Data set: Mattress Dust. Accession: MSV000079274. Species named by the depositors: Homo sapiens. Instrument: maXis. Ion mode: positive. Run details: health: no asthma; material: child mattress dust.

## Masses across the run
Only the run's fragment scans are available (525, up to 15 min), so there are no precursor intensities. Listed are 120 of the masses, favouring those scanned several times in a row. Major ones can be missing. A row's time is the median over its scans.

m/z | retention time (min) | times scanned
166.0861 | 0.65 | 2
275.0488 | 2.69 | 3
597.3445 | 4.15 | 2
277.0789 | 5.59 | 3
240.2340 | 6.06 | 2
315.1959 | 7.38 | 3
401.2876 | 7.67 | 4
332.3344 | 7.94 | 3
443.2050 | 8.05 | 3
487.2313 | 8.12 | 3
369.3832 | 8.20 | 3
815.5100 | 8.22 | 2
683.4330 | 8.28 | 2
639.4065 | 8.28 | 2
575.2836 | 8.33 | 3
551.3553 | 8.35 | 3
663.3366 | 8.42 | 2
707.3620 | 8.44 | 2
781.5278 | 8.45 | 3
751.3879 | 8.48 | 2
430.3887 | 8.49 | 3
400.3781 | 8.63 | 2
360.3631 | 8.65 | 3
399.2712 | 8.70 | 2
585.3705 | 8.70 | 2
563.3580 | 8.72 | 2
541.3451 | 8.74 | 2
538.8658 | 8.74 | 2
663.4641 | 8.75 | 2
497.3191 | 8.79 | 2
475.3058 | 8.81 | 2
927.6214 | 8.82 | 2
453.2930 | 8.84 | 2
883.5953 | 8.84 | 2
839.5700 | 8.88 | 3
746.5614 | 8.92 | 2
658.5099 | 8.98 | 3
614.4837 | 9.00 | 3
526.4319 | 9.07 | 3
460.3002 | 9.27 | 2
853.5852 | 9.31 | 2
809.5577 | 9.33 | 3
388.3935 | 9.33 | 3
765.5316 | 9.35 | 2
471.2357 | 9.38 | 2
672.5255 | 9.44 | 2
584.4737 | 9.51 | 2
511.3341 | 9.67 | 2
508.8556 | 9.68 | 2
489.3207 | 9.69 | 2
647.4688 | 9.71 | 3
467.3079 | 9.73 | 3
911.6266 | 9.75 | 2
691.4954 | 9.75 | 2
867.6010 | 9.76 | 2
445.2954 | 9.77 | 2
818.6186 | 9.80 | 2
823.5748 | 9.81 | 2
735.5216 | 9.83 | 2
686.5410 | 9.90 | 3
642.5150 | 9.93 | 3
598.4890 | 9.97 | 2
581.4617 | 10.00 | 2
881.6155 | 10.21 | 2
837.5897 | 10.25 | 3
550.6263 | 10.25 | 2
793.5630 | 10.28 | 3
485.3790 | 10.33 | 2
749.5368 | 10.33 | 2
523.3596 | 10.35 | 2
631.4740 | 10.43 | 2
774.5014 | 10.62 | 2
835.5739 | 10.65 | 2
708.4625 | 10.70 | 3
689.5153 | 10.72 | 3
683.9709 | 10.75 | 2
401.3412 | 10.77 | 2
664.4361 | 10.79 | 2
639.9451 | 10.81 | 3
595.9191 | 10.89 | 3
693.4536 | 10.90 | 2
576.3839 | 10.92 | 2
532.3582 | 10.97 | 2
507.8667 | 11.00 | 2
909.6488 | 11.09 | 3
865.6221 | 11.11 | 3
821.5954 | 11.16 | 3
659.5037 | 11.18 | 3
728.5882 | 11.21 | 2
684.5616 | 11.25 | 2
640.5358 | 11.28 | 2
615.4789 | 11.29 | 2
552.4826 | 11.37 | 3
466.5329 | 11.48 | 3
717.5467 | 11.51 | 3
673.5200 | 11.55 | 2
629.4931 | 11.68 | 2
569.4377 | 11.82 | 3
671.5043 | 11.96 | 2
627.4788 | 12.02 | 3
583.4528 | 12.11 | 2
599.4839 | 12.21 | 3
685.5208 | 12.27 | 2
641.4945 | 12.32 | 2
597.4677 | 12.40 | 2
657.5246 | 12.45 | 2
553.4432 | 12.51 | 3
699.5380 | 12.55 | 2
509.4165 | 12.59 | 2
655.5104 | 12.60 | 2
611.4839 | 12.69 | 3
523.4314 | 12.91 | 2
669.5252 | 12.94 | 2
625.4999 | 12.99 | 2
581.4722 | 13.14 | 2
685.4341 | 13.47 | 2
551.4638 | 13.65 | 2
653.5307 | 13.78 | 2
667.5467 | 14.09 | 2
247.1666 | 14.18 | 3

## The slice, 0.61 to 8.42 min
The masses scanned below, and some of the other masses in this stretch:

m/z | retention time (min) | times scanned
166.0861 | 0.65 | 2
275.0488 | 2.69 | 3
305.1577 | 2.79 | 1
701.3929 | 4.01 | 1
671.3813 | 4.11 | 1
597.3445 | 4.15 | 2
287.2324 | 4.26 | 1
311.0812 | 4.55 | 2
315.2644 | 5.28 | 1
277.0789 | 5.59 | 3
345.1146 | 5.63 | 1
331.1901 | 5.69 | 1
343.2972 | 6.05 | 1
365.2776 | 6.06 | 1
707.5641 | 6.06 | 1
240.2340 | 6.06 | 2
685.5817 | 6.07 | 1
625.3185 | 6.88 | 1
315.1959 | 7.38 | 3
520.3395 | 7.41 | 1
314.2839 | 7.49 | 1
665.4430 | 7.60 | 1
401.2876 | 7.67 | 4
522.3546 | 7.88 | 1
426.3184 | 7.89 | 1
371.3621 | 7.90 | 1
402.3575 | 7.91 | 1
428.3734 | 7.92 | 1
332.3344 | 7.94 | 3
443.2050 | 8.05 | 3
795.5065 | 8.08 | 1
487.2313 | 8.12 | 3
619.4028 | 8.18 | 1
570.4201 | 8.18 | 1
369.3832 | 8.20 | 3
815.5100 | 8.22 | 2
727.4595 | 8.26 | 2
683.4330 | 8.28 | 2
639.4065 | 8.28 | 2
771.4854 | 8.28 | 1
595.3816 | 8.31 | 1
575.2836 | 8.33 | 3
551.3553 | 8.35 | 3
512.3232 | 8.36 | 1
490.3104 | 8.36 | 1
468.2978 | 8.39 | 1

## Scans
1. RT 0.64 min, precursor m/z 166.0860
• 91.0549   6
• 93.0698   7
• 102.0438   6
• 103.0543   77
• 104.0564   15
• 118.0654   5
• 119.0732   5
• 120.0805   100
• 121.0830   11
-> Peaks explained: 120.0805 C8H10N+, 118.0654 C8H8N+, 103.0543 C8H7+, 93.0698 C7H9+, 91.0549 C7H7+. Best structure, with high confidence: Phenylalanine, NC(Cc1ccccc1)C(=O)O (C9H11NO2, [M+H]+). Class: Carboxylic acids and derivatives.
Ranked candidates for C9H11NO2 [M+H]+:
Phenylalanine, NC(Cc1ccccc1)C(=O)O (0.92)
other (0.08)

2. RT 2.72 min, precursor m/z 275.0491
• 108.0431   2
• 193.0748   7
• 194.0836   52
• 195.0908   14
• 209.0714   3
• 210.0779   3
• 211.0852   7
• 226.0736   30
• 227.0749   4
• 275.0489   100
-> [M+H]+, C13H10N2O3S, O=S(=O)(O)c1ccc2[nH]c(-c3ccccc3)nc2c1, Ensulizole [level 2]. Belongs to Benzimidazoles.

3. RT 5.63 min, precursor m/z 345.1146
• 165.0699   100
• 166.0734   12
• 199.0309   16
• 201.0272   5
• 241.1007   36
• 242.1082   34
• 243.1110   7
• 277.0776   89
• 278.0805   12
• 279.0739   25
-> Assigned product ions: 277.0776 C19H14Cl+, 165.0699 C13H9+. Likely clotrimazole, Clc1ccccc1C(c1ccccc1)(c1ccccc1)n1ccnc1 (C22H17ClN2, [M+H]+). Class: Triphenyl compounds.
Ranked candidates for C22H17ClN2 [M+H]+:
clotrimazole, Clc1ccccc1C(c1ccccc1)(c1ccccc1)n1ccnc1 (0.85)
TRA, Clc1ccccc1C(c1ccccc1)(c1ccccc1)n1cccn1 (0.09)
other (0.06)

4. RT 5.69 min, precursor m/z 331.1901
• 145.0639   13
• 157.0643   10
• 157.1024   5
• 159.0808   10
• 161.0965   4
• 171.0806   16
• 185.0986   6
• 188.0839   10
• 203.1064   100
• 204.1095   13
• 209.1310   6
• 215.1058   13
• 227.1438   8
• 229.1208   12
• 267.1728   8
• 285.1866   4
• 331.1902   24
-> Assigned ions: 229.1208 C15H17O2+, 215.1058 C14H15O2+, 203.1064 C13H15O2+, 171.0806 C12H11O+, 157.0643 C11H9O+, 145.0639 C10H9O+. Tentatively 15-Hydroxy-7-oxodehydroabietic acid, CC(C)(O)c1ccc2c(c1)C(=O)CC1C(C)(C(=O)O)CCCC21C (C20H26O4, [M+H]+). Class: Prenol lipids.
Ranked candidates for C20H26O4 [M+H]+:
15-Hydroxy-7-oxodehydroabietic acid, CC(C)(O)c1ccc2c(c1)C(=O)CC1C(C)(C(=O)O)CCCC21C (0.60)
other (0.40)

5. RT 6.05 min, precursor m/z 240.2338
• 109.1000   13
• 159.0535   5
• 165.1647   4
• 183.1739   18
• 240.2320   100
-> Peaks explained: 183.1739 C12H23O+, 165.1647 C12H21+, 109.1000 C8H13+. Ion formula C15H30NO+; adduct and structure open. May be an in-source fragment.

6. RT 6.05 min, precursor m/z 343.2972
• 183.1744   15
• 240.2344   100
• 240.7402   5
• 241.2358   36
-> Fragments: 240.2344 C15H30NO+, 183.1744 C12H23O+. Ion formula C19H39N2O3+; adduct and structure open. Class: Carboxylic acids and derivatives.

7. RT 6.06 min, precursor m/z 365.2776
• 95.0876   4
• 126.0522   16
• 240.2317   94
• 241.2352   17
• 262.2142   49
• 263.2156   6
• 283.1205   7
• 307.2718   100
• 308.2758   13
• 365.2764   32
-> Assigned ions: 240.2317 C15H30NO+, 126.0522 C4H9NNaO2+. Lauramidopropyl betaine, CCCCCCCCCCCC(=O)NCCC[N+](C)(C)CC(=O)[O-] or a close isomer (C19H38N2O3, [M+Na]+). Class: Carboxylic acids and derivatives.

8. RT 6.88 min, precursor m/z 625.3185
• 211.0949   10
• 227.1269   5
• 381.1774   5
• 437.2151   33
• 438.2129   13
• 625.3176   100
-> Best ion formula, uncertain: C30H50NaO12+.

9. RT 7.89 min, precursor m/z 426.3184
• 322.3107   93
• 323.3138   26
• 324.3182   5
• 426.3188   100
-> Best ion formula, uncertain: C22H45NNaO5+. Another ion of the same compound would help confirm this.

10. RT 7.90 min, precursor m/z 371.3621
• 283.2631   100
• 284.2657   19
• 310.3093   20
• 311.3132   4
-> Best ion formula, uncertain: C22H47N2O2+. A better scan would help confirm this.

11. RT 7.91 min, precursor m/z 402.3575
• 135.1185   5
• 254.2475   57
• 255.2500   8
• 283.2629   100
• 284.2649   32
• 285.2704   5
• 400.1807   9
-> [M]+ of C23H48NO4; a weak lead is 2-hexadecanoyloxyethyl-bis(2-hydroxyethyl)-methylazanium, CCCCCCCCCCCCCCCC(=O)OCC[N+](C)(CCO)CCO or something close to it. A better scan would help confirm this.

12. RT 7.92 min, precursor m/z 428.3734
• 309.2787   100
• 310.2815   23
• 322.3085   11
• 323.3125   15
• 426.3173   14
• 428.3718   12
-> Fragments: 322.3085 C21H40NO+, 309.2787 C20H37O2+. [M]+ of C25H50NO4; a weak lead is CCCCCCCCC=CCCCCCCCC(=O)OCC[N+](C)(CCO)CCO or something close to it.

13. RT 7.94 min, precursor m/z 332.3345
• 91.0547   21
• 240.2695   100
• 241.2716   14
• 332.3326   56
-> [M]+ of C23H42N; a weak lead is dodecyl-[(4-ethylphenyl)methyl]-dimethylazanium, CCCCCCCCCCCC[N+](C)(C)Cc1ccc(CC)cc1 or something close to it. A better scan would help confirm this.

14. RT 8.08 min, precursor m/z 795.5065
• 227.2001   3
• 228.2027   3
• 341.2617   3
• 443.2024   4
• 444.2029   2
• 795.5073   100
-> Best ion formula, uncertain: C38H76NaO15+. Another ion of the same compound would help confirm this.

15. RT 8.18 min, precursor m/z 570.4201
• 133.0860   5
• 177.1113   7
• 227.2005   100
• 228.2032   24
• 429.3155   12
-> Peaks explained: 227.2005 C14H27O2+, 133.0860 C6H13O3+. [M+NH4]+ of C28H56O10; probably CCCCCCCCCCCC(=O)OCCOCCOCCOCCOCCOCCOCCOCCO or a near isomer. Class: Fatty Acyls.

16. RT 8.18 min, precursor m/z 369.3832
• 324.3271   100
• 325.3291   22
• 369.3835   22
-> Neutral losses: C2H7N to 324.3271. [M+H]+ of C23H48N2O; probably Stearamidopropyl dimethylamine, CCCCCCCCCCCCCCCCCC(=O)NCCCN(C)C or a near isomer. Class: Fatty Acyls.

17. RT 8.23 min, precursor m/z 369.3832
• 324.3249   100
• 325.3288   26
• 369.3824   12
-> Neutral losses: C2H7N to 324.3249. [M+H]+ of C23H48N2O; probably Stearamidopropyl dimethylamine, CCCCCCCCCCCCCCCCCC(=O)NCCCN(C)C or a near isomer. Class: Fatty Acyls.

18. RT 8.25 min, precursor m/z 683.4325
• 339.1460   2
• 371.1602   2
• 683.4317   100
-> Tentatively Dereplicator Identification - 26-deoxylaidlomycin, CCC(=O)OC(C(C)C(=O)O)C(C)C1OC2(CCC(C)(C3CCC(C)(C4OC(C5OC(C)(O)C(C)CC5C)CC4C)O3)O2)CC(O)C1C (C37H62O11, [M+H]+). A better scan would help confirm this.
Ranked candidates for C37H62O11 [M+H]+:
Dereplicator Identification - 26-deoxylaidlomycin, CCC(=O)OC(C(C)C(=O)O)C(C)C1OC2(CCC(C)(C3CCC(C)(C4OC(C5OC(C)(O)C(C)CC5C)CC4C)O3)O2)CC(O)C1C (0.59)
CCC(=O)OC(C(C)C(=O)O)C(C)C1OC2(CCC1C)CCC(C)(C1CCC(C)(C3OC(C4OC(O)(CO)C(C)CC4C)CC3C)O1)O2 (in silico) (0.03)
other (0.38)

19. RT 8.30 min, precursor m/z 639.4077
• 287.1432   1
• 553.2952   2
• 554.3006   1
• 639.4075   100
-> [M+Na]+ of C33H60O10; probably Nonoxynol-9, CCCCCCCCCc1ccc(OCCOCCOCCOCCOCCOCCOCCOCCOCCO)cc1 or a near isomer. A better scan would help confirm this.
Ranked candidates for C33H60O10 [M+Na]+:
Nonoxynol-9, CCCCCCCCCc1ccc(OCCOCCOCCOCCOCCOCCOCCOCCOCCO)cc1 (0.36)
CCCCCCCCCc1ccccc1OCCOCCOCCOCCOCCOCCOCCOCCOCCO (0.04)
other (0.60)

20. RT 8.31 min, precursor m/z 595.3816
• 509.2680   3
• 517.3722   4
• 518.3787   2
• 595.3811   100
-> Best ion formula, uncertain: C33H55O9+. A better scan would help confirm this.

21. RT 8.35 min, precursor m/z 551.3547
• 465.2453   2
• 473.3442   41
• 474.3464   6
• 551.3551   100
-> Best ion formula, uncertain: C29H52NaO8+.

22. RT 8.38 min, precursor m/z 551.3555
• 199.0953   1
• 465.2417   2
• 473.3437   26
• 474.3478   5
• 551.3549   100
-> Best ion formula, uncertain: C29H52NaO8+.

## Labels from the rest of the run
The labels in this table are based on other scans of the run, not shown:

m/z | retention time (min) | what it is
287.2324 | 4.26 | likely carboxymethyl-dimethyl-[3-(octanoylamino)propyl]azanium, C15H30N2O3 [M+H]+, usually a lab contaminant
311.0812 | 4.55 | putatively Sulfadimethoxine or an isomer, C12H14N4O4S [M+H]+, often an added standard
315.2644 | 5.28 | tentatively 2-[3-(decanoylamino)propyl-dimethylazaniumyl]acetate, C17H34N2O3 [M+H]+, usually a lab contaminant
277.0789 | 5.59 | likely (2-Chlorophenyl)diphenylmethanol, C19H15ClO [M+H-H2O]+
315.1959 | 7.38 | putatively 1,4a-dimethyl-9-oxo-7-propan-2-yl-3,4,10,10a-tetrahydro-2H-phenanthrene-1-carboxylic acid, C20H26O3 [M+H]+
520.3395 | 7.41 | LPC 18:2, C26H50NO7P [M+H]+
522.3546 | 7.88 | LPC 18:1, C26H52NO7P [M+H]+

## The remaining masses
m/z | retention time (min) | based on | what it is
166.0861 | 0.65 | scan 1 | Phenylalanine, C9H11NO2 [M+H]+
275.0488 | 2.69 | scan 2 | putatively Ensulizole, C13H10N2O3S [M+H]+, usually a lab contaminant
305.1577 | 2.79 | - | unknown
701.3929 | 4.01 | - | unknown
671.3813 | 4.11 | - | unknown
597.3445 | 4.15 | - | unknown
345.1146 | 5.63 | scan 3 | likely clotrimazole, C22H17ClN2 [M+H]+
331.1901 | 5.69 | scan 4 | tentatively 15-Hydroxy-7-oxodehydroabietic acid, C20H26O4 [M+H]+
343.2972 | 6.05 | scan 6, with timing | probably [M+H]+ of the molecule that gives 365.2776 (Lauramidopropyl betaine or an isomer), usually a lab contaminant
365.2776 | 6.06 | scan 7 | Lauramidopropyl betaine or an isomer, C19H38N2O3 [M+Na]+, usually a lab contaminant
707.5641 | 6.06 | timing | probably [2M+Na]+ of the molecule that gives 365.2776 (Lauramidopropyl betaine or an isomer), usually a lab contaminant
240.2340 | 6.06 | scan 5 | C15H30NO+
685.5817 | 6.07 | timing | probably [2M+H]+ of the molecule that gives 365.2776 (Lauramidopropyl betaine or an isomer), usually a lab contaminant
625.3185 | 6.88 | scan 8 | tentatively C30H50NaO12+
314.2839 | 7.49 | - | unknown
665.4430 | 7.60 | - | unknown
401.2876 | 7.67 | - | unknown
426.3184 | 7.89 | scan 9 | tentatively C22H45NNaO5+
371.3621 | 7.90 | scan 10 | tentatively C22H47N2O2+
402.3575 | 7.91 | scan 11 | tentatively 2-hexadecanoyloxyethyl-bis(2-hydroxyethyl)-methylazanium or an isomer, C23H48NO4 [M]+, usually a lab contaminant
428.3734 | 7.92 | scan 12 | tentatively CCCCCCCCC=CCCCCCCCC(=O)OCC[N+](C)(CCO)CCO or an isomer, C25H50NO4 [M]+, usually a lab contaminant
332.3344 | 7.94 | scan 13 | tentatively dodecyl-[(4-ethylphenyl)methyl]-dimethylazanium or an isomer, C23H42N [M]+, usually a lab contaminant
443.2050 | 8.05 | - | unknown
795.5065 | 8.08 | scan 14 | tentatively C38H76NaO15+
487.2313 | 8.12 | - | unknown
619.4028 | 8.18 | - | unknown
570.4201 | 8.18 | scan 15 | likely CCCCCCCCCCCC(=O)OCCOCCOCCOCCOCCOCCOCCOCCO or an isomer, C28H56O10 [M+NH4]+, usually a lab contaminant
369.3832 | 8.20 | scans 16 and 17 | likely Stearamidopropyl dimethylamine or an isomer, C23H48N2O [M+H]+, usually a lab contaminant
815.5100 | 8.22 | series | probably a PEG-type polymer or detergent, in a series with steps of C2H4O
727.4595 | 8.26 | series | probably a PEG-type polymer or detergent, in a series with steps of C2H4O
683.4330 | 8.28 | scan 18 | tentatively Dereplicator Identification - 26-deoxylaidlomycin, C37H62O11 [M+H]+, though it lies in a PEG-type series
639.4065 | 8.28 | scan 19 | likely Nonoxynol-9 or an isomer, C33H60O10 [M+Na]+, usually a lab contaminant
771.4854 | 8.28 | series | probably a PEG-type polymer or detergent, in a series with steps of C2H4O
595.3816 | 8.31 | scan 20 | tentatively C33H55O9+, in a PEG-type series, so probably a contaminant
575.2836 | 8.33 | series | probably a PEG-type polymer or detergent, in a series with steps of C2H4O
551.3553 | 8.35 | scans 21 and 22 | tentatively C29H52NaO8+, in a PEG-type series, so probably a contaminant
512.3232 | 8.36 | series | probably a PEG-type polymer or detergent, in a series with steps of C2H4O
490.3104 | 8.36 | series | probably a PEG-type polymer or detergent, in a series with steps of C2H4O
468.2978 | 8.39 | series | probably a PEG-type polymer or detergent, in a series with steps of C2H4O

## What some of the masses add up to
- At 6.06 min, 4 masses probably come from one molecule, Lauramidopropyl betaine or an isomer (C19H38N2O3), usually a lab contaminant: 365.2776 [M+Na]+, 343.2972 [M+H]+, 685.5817 [2M+H]+ and 707.5641 [2M+Na]+.